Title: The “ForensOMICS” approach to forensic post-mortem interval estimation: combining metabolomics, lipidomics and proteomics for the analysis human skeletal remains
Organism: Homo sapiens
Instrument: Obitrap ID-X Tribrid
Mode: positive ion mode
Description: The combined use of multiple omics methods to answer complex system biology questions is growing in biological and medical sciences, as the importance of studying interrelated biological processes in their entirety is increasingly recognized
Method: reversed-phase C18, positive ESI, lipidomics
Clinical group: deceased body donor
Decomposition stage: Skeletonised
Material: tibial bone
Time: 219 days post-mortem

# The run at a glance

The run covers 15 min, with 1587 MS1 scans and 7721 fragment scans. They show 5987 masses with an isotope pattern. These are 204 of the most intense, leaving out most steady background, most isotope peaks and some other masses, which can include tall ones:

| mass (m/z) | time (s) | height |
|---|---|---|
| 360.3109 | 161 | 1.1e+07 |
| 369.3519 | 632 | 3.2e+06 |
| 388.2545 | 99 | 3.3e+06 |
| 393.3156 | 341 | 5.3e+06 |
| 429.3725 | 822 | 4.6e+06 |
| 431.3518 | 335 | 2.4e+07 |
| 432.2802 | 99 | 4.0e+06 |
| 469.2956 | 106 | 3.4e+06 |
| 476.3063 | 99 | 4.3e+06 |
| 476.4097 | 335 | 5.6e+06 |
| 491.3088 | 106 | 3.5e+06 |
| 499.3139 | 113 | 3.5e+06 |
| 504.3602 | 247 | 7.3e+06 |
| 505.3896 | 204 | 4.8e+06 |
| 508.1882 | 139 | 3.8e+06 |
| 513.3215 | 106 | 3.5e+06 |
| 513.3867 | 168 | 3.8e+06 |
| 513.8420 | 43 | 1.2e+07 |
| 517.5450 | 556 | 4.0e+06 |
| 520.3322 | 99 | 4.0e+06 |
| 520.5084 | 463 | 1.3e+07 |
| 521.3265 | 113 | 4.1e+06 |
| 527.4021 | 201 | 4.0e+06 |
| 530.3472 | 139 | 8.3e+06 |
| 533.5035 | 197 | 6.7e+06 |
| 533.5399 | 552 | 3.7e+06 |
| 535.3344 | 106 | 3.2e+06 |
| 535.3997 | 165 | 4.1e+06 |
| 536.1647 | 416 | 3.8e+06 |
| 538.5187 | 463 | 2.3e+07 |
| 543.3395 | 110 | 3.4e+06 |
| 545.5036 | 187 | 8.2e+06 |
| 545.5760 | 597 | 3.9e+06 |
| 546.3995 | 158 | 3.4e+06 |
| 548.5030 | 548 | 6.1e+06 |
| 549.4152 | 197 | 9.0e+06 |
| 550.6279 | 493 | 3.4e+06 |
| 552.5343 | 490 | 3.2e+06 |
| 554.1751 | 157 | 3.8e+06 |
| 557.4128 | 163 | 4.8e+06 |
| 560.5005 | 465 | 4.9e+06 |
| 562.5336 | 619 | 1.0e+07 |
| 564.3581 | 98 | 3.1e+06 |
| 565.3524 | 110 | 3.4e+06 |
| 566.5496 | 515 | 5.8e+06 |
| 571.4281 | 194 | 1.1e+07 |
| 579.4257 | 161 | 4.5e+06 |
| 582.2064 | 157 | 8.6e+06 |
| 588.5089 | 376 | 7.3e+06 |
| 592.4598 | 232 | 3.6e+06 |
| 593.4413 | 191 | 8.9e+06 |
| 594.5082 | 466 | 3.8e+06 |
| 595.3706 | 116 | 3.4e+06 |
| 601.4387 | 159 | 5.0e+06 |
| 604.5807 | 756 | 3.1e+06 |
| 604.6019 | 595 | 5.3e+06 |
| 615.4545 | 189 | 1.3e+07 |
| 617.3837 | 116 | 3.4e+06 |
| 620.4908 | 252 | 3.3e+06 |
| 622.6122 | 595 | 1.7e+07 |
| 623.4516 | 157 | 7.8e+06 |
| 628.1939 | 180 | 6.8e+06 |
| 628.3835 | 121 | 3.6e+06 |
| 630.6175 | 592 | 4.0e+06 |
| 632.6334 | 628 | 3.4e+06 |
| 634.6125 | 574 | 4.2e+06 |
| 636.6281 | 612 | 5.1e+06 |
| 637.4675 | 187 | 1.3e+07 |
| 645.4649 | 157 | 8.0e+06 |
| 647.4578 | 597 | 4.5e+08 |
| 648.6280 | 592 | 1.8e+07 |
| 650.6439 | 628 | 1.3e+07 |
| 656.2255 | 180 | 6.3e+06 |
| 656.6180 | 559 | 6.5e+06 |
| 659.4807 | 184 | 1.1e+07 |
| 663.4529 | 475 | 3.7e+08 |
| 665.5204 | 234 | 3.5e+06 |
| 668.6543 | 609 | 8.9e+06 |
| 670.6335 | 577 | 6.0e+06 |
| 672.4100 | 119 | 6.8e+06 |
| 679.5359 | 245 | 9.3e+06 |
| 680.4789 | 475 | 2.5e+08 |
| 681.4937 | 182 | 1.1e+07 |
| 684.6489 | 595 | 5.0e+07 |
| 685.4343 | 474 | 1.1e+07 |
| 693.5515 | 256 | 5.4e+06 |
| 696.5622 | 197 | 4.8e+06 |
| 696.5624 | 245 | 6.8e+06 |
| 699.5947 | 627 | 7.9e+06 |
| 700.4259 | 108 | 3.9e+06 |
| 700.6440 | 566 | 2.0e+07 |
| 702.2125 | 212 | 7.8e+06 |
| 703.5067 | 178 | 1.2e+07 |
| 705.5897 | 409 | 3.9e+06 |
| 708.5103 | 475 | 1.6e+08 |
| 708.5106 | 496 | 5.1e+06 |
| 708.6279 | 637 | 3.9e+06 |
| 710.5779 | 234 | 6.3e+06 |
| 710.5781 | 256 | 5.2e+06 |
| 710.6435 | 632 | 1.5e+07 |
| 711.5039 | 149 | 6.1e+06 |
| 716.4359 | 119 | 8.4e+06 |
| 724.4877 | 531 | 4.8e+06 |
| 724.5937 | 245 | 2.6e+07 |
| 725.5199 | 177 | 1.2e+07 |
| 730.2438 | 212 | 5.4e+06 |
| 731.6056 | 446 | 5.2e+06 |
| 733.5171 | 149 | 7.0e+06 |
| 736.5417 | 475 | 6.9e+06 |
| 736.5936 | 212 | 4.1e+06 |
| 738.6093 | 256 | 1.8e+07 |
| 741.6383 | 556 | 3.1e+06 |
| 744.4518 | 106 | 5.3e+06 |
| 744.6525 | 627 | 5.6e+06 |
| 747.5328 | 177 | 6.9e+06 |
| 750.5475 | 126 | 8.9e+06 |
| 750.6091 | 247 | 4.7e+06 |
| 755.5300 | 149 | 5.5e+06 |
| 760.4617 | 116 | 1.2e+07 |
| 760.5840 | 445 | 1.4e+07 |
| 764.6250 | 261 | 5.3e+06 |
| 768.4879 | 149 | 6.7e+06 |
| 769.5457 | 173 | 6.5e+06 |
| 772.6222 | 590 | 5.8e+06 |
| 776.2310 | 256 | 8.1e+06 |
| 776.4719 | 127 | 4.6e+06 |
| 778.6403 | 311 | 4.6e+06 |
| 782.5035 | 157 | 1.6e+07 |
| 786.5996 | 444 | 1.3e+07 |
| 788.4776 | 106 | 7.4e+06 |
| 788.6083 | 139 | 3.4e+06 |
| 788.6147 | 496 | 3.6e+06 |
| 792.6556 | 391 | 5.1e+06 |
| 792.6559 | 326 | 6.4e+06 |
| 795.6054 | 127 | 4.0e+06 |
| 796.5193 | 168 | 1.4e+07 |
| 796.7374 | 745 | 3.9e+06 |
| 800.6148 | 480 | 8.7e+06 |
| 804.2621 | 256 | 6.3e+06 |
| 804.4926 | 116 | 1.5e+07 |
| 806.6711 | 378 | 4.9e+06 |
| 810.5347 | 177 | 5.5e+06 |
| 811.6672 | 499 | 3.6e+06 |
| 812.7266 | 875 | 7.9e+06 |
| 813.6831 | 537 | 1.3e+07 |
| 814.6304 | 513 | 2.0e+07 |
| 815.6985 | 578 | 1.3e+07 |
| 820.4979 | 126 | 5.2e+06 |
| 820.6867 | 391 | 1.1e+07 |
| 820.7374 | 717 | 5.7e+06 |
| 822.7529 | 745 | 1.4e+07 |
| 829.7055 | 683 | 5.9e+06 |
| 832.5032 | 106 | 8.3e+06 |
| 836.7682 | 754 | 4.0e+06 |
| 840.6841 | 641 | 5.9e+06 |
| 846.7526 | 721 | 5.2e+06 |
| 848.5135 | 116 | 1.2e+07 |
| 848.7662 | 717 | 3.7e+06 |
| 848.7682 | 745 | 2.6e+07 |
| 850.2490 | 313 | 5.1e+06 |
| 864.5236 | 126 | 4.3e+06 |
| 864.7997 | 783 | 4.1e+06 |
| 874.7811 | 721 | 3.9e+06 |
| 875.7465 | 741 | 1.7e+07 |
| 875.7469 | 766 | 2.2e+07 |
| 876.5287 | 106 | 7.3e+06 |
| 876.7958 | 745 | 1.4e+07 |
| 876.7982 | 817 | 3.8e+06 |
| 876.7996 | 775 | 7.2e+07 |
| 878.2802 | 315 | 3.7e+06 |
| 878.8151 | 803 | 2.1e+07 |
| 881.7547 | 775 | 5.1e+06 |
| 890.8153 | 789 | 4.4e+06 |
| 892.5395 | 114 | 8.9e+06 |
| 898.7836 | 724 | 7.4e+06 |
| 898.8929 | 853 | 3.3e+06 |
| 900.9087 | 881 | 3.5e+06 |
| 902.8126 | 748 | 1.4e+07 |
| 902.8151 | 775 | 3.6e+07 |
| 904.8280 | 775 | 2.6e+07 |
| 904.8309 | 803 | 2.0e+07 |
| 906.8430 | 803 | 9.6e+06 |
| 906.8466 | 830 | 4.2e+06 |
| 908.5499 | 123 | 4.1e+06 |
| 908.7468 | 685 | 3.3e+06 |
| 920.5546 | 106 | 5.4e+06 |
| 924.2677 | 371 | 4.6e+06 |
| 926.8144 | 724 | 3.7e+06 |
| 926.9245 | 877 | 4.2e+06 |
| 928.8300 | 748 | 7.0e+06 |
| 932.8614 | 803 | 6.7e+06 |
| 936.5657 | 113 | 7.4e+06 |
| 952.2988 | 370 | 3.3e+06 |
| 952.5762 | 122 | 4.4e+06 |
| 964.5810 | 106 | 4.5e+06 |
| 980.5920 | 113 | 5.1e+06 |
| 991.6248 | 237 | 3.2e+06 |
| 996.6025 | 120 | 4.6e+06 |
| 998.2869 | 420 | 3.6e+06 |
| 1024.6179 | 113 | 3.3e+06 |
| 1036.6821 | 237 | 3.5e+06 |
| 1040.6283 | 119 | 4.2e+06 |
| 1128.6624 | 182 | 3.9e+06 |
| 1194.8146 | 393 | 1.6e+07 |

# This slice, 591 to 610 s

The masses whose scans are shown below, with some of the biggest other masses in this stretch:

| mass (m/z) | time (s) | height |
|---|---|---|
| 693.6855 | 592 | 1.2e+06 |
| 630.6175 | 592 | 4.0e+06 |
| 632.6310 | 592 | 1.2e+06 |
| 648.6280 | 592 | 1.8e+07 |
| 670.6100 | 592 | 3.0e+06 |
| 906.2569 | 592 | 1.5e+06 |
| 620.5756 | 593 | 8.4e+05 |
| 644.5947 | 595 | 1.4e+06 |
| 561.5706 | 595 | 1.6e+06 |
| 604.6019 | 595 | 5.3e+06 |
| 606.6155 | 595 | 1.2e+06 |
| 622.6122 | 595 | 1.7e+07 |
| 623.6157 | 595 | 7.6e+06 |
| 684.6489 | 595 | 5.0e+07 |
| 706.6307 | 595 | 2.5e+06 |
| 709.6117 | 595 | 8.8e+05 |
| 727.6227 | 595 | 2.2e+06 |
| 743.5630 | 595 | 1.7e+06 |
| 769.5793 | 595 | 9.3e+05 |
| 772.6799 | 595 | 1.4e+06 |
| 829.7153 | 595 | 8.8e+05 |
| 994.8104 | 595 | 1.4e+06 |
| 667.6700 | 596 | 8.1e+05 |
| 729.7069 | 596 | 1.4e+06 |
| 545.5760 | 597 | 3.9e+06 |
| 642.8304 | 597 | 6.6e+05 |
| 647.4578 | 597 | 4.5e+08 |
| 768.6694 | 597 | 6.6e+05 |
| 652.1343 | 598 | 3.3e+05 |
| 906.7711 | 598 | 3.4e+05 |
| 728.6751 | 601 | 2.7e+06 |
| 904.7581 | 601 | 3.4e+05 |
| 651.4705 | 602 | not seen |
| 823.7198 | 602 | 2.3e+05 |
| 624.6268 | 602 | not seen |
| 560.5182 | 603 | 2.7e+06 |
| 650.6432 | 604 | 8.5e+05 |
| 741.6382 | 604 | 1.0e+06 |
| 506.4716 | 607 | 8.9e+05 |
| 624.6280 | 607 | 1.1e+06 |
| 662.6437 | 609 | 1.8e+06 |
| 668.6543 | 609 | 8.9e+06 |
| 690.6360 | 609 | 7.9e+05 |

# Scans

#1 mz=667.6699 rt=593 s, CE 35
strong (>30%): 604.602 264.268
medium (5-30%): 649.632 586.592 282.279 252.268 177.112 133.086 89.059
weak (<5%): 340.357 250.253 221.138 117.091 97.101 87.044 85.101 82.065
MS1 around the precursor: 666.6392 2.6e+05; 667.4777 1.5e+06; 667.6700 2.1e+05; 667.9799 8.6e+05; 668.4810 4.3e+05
A weak lead: Cer 42:1;O2, C42H83NO3, [M+NH4]+. Estimated probability 0.90. The spectrum may be mixed.
Fragment ions:
604.602 C40H78NO2+
586.592 C40H76NO+
282.279 C18H36NO+
264.268 C18H34N+
252.268 C17H34N+
87.044 C4H7O2+

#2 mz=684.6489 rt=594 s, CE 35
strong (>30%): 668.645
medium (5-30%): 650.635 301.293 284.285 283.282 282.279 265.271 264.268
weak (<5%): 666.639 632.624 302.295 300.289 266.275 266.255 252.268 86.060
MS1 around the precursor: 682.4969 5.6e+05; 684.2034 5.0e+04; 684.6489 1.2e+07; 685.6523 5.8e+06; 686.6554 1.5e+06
Best ion formula, uncertain: C42H86NO5+. Much of the strong signal is not assigned to this ion.

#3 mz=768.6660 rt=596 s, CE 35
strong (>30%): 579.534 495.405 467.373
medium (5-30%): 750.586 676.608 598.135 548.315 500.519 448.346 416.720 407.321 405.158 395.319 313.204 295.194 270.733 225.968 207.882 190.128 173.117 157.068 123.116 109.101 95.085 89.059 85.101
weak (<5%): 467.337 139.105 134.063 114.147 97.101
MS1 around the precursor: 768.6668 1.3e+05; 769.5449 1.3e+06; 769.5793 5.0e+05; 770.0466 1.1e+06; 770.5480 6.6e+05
Best ion formula, uncertain: C46H90NO7+.
Fragment ions:
676.608 C39H82NO7+ (loss of C7H8)
579.534 C37H71O4+ (loss of C9H19NO3)
500.519 C35H66N+
495.405 C30H55O5+
467.373 C28H51O5+
173.117 C9H17O3+
123.116 C9H15+
109.101 C8H13+
95.085 C7H11+
85.101 C6H13+

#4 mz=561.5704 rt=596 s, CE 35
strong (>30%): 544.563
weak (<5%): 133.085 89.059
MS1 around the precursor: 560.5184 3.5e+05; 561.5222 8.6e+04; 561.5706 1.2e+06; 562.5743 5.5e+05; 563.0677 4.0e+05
Best ion formula, uncertain: C37H73N2O+. This scan alone may not settle the call. Much of the strong signal is not assigned to this ion.

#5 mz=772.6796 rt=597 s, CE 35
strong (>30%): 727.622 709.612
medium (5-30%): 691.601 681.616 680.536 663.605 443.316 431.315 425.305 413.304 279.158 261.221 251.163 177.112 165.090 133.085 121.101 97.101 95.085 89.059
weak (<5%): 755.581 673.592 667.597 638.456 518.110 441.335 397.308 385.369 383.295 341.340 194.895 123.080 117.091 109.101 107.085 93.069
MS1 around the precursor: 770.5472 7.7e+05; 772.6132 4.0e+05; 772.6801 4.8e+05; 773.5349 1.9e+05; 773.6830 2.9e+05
Best ion formula, uncertain: C49H90NO5+. Estimated probability 0.70.
Fragment ions:
727.622 C47H83O5+ (loss of C2H7N)
709.612 C47H81O4+
691.601 C47H79O3+
681.616 C46H81O3+ (loss of C3H9NO2)
663.605 C46H79O2+
431.315 C27H43O4+
413.304 C27H41O3+
279.158 C16H23O4+
261.221 C18H29O+
251.163 C15H23O3+
165.090 C10H13O2+
121.101 C9H13+
97.101 C7H13+
95.085 C7H11+

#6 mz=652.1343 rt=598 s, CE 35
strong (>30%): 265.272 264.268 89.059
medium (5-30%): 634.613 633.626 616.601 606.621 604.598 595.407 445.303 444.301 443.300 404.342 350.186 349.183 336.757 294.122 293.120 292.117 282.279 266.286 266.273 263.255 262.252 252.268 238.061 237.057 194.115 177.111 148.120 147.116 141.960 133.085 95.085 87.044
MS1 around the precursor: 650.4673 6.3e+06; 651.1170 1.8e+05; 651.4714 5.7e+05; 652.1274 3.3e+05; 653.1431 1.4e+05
By mass alone: 147.116 C11H15+, 95.085 C7H11+, 89.059 C4H9O2+, 87.044 C4H7O2+.

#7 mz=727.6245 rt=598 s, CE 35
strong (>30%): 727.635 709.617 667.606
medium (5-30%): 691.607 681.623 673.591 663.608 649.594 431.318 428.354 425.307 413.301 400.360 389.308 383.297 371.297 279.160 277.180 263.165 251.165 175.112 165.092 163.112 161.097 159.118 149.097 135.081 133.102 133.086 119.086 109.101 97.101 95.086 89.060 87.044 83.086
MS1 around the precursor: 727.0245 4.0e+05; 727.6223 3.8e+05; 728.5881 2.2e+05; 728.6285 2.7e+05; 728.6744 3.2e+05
By mass alone: 119.086 C9H11+, 109.101 C8H13+, 97.101 C7H13+, 95.086 C7H11+, 89.060 C4H9O2+, 87.044 C4H7O2+, 83.086 C6H11+. The spectrum may be mixed.

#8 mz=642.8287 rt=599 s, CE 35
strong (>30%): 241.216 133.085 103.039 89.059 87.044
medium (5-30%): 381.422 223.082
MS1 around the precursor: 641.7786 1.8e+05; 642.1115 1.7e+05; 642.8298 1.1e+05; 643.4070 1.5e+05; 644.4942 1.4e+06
By mass alone: 103.039 C4H7O3+, 89.059 C4H9O2+, 87.044 C4H7O2+. The spectrum may be mixed.

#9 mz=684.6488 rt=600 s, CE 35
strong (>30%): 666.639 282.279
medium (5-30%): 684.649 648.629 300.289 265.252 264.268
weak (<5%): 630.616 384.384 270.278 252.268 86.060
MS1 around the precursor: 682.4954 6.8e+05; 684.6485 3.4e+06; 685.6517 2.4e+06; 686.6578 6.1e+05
Ion C42H86NO5+, likely [M+H]+ of C42H85NO5; structure open. Estimated probability 0.99.
Fragment ions:
684.649 precursor
666.639 C42H84NO4+ (loss of H2O)
648.629 C42H82NO3+ (loss of 2 H2O)
384.384 C24H50NO2+
300.289 C18H38NO2+
282.279 C18H36NO+
265.252 C18H33O+
264.268 C18H34N+
252.268 C17H34N+

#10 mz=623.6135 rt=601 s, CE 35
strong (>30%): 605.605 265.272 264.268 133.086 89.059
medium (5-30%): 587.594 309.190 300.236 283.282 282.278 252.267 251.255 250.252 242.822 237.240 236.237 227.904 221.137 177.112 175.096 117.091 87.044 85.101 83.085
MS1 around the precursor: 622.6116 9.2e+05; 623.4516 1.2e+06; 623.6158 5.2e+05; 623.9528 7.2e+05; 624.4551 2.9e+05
Probably Cer 40:1;O2, C40H79NO3, as [M+H]+. The selected precursor is its M+1 isotope peak. Estimated probability 0.72. The spectrum may be mixed.

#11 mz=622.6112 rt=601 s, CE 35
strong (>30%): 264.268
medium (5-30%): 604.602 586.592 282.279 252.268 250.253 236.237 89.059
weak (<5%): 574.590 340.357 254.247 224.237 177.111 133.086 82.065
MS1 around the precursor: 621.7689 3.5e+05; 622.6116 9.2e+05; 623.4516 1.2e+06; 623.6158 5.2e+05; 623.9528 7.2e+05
ceramide; Cer 18:1;O2/22:0; C40H79NO3; [M+H]+.
Fragment ions:
604.602 C40H78NO2+ (loss of H2O)
586.592 C40H76NO+ (loss of 2 H2O)
282.279 C18H36NO+
264.268 C18H34N+
254.247 C16H32NO+
252.268 C17H34N+
250.253 C17H32N+
236.237 C16H30N+

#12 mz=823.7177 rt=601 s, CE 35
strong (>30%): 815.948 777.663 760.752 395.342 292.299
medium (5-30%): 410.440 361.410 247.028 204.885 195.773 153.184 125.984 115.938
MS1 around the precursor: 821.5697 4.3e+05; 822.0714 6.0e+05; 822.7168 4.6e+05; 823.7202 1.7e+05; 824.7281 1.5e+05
Best ion formula, uncertain: C50H96NO7+. The selected precursor is its M+1 isotope peak.

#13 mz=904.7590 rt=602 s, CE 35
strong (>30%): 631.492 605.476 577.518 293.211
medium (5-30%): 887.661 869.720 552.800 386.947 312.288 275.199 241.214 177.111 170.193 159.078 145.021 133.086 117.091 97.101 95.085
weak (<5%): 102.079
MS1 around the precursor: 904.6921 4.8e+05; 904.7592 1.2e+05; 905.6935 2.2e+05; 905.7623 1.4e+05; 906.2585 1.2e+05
Best ion formula, uncertain: C55H102NO8+.
Fragment ions:
869.720 C55H97O7+ (loss of H2O + NH3)
631.492 C39H67O6+
605.476 C37H65O6+
577.518 C37H69O4+
312.288 C19H38NO2+
293.211 C18H29O3+
275.199 C18H27O2+
117.091 C6H13O2+
97.101 C7H13+
95.085 C7H11+

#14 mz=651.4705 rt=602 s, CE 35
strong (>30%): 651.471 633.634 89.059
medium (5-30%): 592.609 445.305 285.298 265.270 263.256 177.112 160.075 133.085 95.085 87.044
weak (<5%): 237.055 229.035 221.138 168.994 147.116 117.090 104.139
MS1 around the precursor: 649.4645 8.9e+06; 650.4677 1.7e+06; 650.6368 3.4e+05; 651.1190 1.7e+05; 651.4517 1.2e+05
By mass alone: 147.116 C11H15+, 117.090 C6H13O2+, 95.085 C7H11+, 89.059 C4H9O2+, 87.044 C4H7O2+.

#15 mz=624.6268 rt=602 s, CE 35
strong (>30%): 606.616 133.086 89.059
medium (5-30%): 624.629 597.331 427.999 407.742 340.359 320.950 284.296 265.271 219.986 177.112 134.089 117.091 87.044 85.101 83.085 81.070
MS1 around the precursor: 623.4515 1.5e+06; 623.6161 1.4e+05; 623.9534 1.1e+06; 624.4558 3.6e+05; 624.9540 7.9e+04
Ion C40H82NO3+, likely [M+H]+ of C40H81NO3; structure open. Estimated probability 0.96.
Fragment ions:
624.629 precursor
606.616 C40H80NO2+ (loss of H2O)
117.091 C6H13O2+
87.044 C4H7O2+
85.101 C6H13+
83.085 C6H11+
81.070 C6H9+

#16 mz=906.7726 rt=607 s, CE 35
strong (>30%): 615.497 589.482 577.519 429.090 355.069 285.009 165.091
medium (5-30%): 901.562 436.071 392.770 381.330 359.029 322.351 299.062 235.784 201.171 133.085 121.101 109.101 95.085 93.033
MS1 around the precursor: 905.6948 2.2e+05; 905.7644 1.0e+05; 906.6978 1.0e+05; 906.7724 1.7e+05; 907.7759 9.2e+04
Best ion formula, uncertain: C55H104NO8+. This scan alone may not settle the call. The spectrum may be mixed.

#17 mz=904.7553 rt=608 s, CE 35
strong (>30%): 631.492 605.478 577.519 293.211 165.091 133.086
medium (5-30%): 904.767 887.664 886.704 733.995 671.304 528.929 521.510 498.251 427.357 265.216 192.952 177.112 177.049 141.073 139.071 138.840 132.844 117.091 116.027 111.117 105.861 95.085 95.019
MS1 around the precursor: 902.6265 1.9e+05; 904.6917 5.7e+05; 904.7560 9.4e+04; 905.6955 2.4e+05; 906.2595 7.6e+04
Best ion formula, uncertain: C55H102NO8+.
Fragment ions:
904.767 precursor
631.492 C39H67O6+
605.478 C37H65O6+
577.519 C37H69O4+
427.357 C29H47O2+
293.211 C18H29O3+
265.216 C17H29O2+
165.091 C10H13O2+
117.091 C6H13O2+
111.117 C8H15+
95.085 C7H11+

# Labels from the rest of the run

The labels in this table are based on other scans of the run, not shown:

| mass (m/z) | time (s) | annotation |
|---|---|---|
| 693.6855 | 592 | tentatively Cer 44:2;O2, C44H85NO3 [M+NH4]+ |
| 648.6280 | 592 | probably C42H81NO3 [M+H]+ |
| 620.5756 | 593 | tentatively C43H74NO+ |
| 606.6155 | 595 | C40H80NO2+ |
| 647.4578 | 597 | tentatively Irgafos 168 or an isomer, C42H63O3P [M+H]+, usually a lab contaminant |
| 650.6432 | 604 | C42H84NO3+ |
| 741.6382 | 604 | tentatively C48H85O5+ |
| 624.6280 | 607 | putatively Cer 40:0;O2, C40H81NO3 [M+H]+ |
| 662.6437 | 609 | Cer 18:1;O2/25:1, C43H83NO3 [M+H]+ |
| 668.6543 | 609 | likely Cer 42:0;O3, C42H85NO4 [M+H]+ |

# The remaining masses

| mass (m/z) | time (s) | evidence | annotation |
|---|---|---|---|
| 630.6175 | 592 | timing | probably [M+H-H2O]+ of the molecule that gives 648.6280 (C42H81NO3) |
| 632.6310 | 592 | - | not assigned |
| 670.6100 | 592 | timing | probably [M+Na]+ of the molecule that gives 648.6280 (C42H81NO3) |
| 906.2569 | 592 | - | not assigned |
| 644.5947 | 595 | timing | probably [M+Na]+ of the molecule that gives 622.6122 (Cer 18:1;O2/22:0) |
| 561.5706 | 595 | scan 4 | tentatively C37H73N2O+ (the spectrum may be mixed) |
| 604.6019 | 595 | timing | probably [M+H-H2O]+ of the molecule that gives 622.6122 (Cer 18:1;O2/22:0) |
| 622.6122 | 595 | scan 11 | Cer 18:1;O2/22:0, C40H79NO3 [M+H]+ |
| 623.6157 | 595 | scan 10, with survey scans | probably an isotope peak of 622.6122 |
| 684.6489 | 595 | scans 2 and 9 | probably C42H85NO5 [M+H]+ |
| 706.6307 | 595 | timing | probably [M+Na]+ of the molecule that gives 684.6489 (C42H85NO5) |
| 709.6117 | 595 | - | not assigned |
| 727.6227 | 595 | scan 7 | not assigned |
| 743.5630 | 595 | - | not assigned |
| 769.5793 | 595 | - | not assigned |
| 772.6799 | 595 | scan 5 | tentatively C49H90NO5+ |
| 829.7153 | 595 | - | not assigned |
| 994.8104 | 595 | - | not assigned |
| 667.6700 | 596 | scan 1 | tentatively Cer 42:1;O2, C42H83NO3 [M+NH4]+ (the spectrum may be mixed) |
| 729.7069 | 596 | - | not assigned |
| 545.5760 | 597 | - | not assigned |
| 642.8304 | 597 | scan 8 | not assigned |
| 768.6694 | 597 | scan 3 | tentatively C46H90NO7+ |
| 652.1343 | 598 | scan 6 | not assigned |
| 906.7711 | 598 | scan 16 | tentatively C55H104NO8+ (the spectrum may be mixed) |
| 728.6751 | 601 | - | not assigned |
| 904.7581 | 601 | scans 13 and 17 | tentatively C55H102NO8+ |
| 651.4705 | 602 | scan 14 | not assigned |
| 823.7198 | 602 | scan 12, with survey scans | probably an isotope peak of 822.7168 |
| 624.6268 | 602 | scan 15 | probably C40H81NO3 [M+H]+ (not in the survey scan, so doubtful) |
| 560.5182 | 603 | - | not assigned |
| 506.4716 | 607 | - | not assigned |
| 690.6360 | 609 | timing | probably [M+Na]+ of the molecule that gives 668.6543 (likely Cer 42:0;O3) |

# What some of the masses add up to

- At 592 s, 3 masses probably come from one molecule, C42H81NO3: 648.6280 [M+H]+, 670.6100 [M+Na]+ and 630.6175 [M+H-H2O]+.
- At 595 s, 3 masses probably come from one molecule, Cer 18:1;O2/22:0 (C40H79NO3): 622.6122 [M+H]+, 644.5947 [M+Na]+ and 604.6019 [M+H-H2O]+.
- At 595 s, 2 masses probably come from one molecule, C42H85NO5: 684.6489 [M+H]+ and 706.6307 [M+Na]+.
- At 609 s, 2 masses probably come from one molecule, likely Cer 42:0;O3 (C42H85NO4): 668.6543 [M+H]+ and 690.6360 [M+Na]+.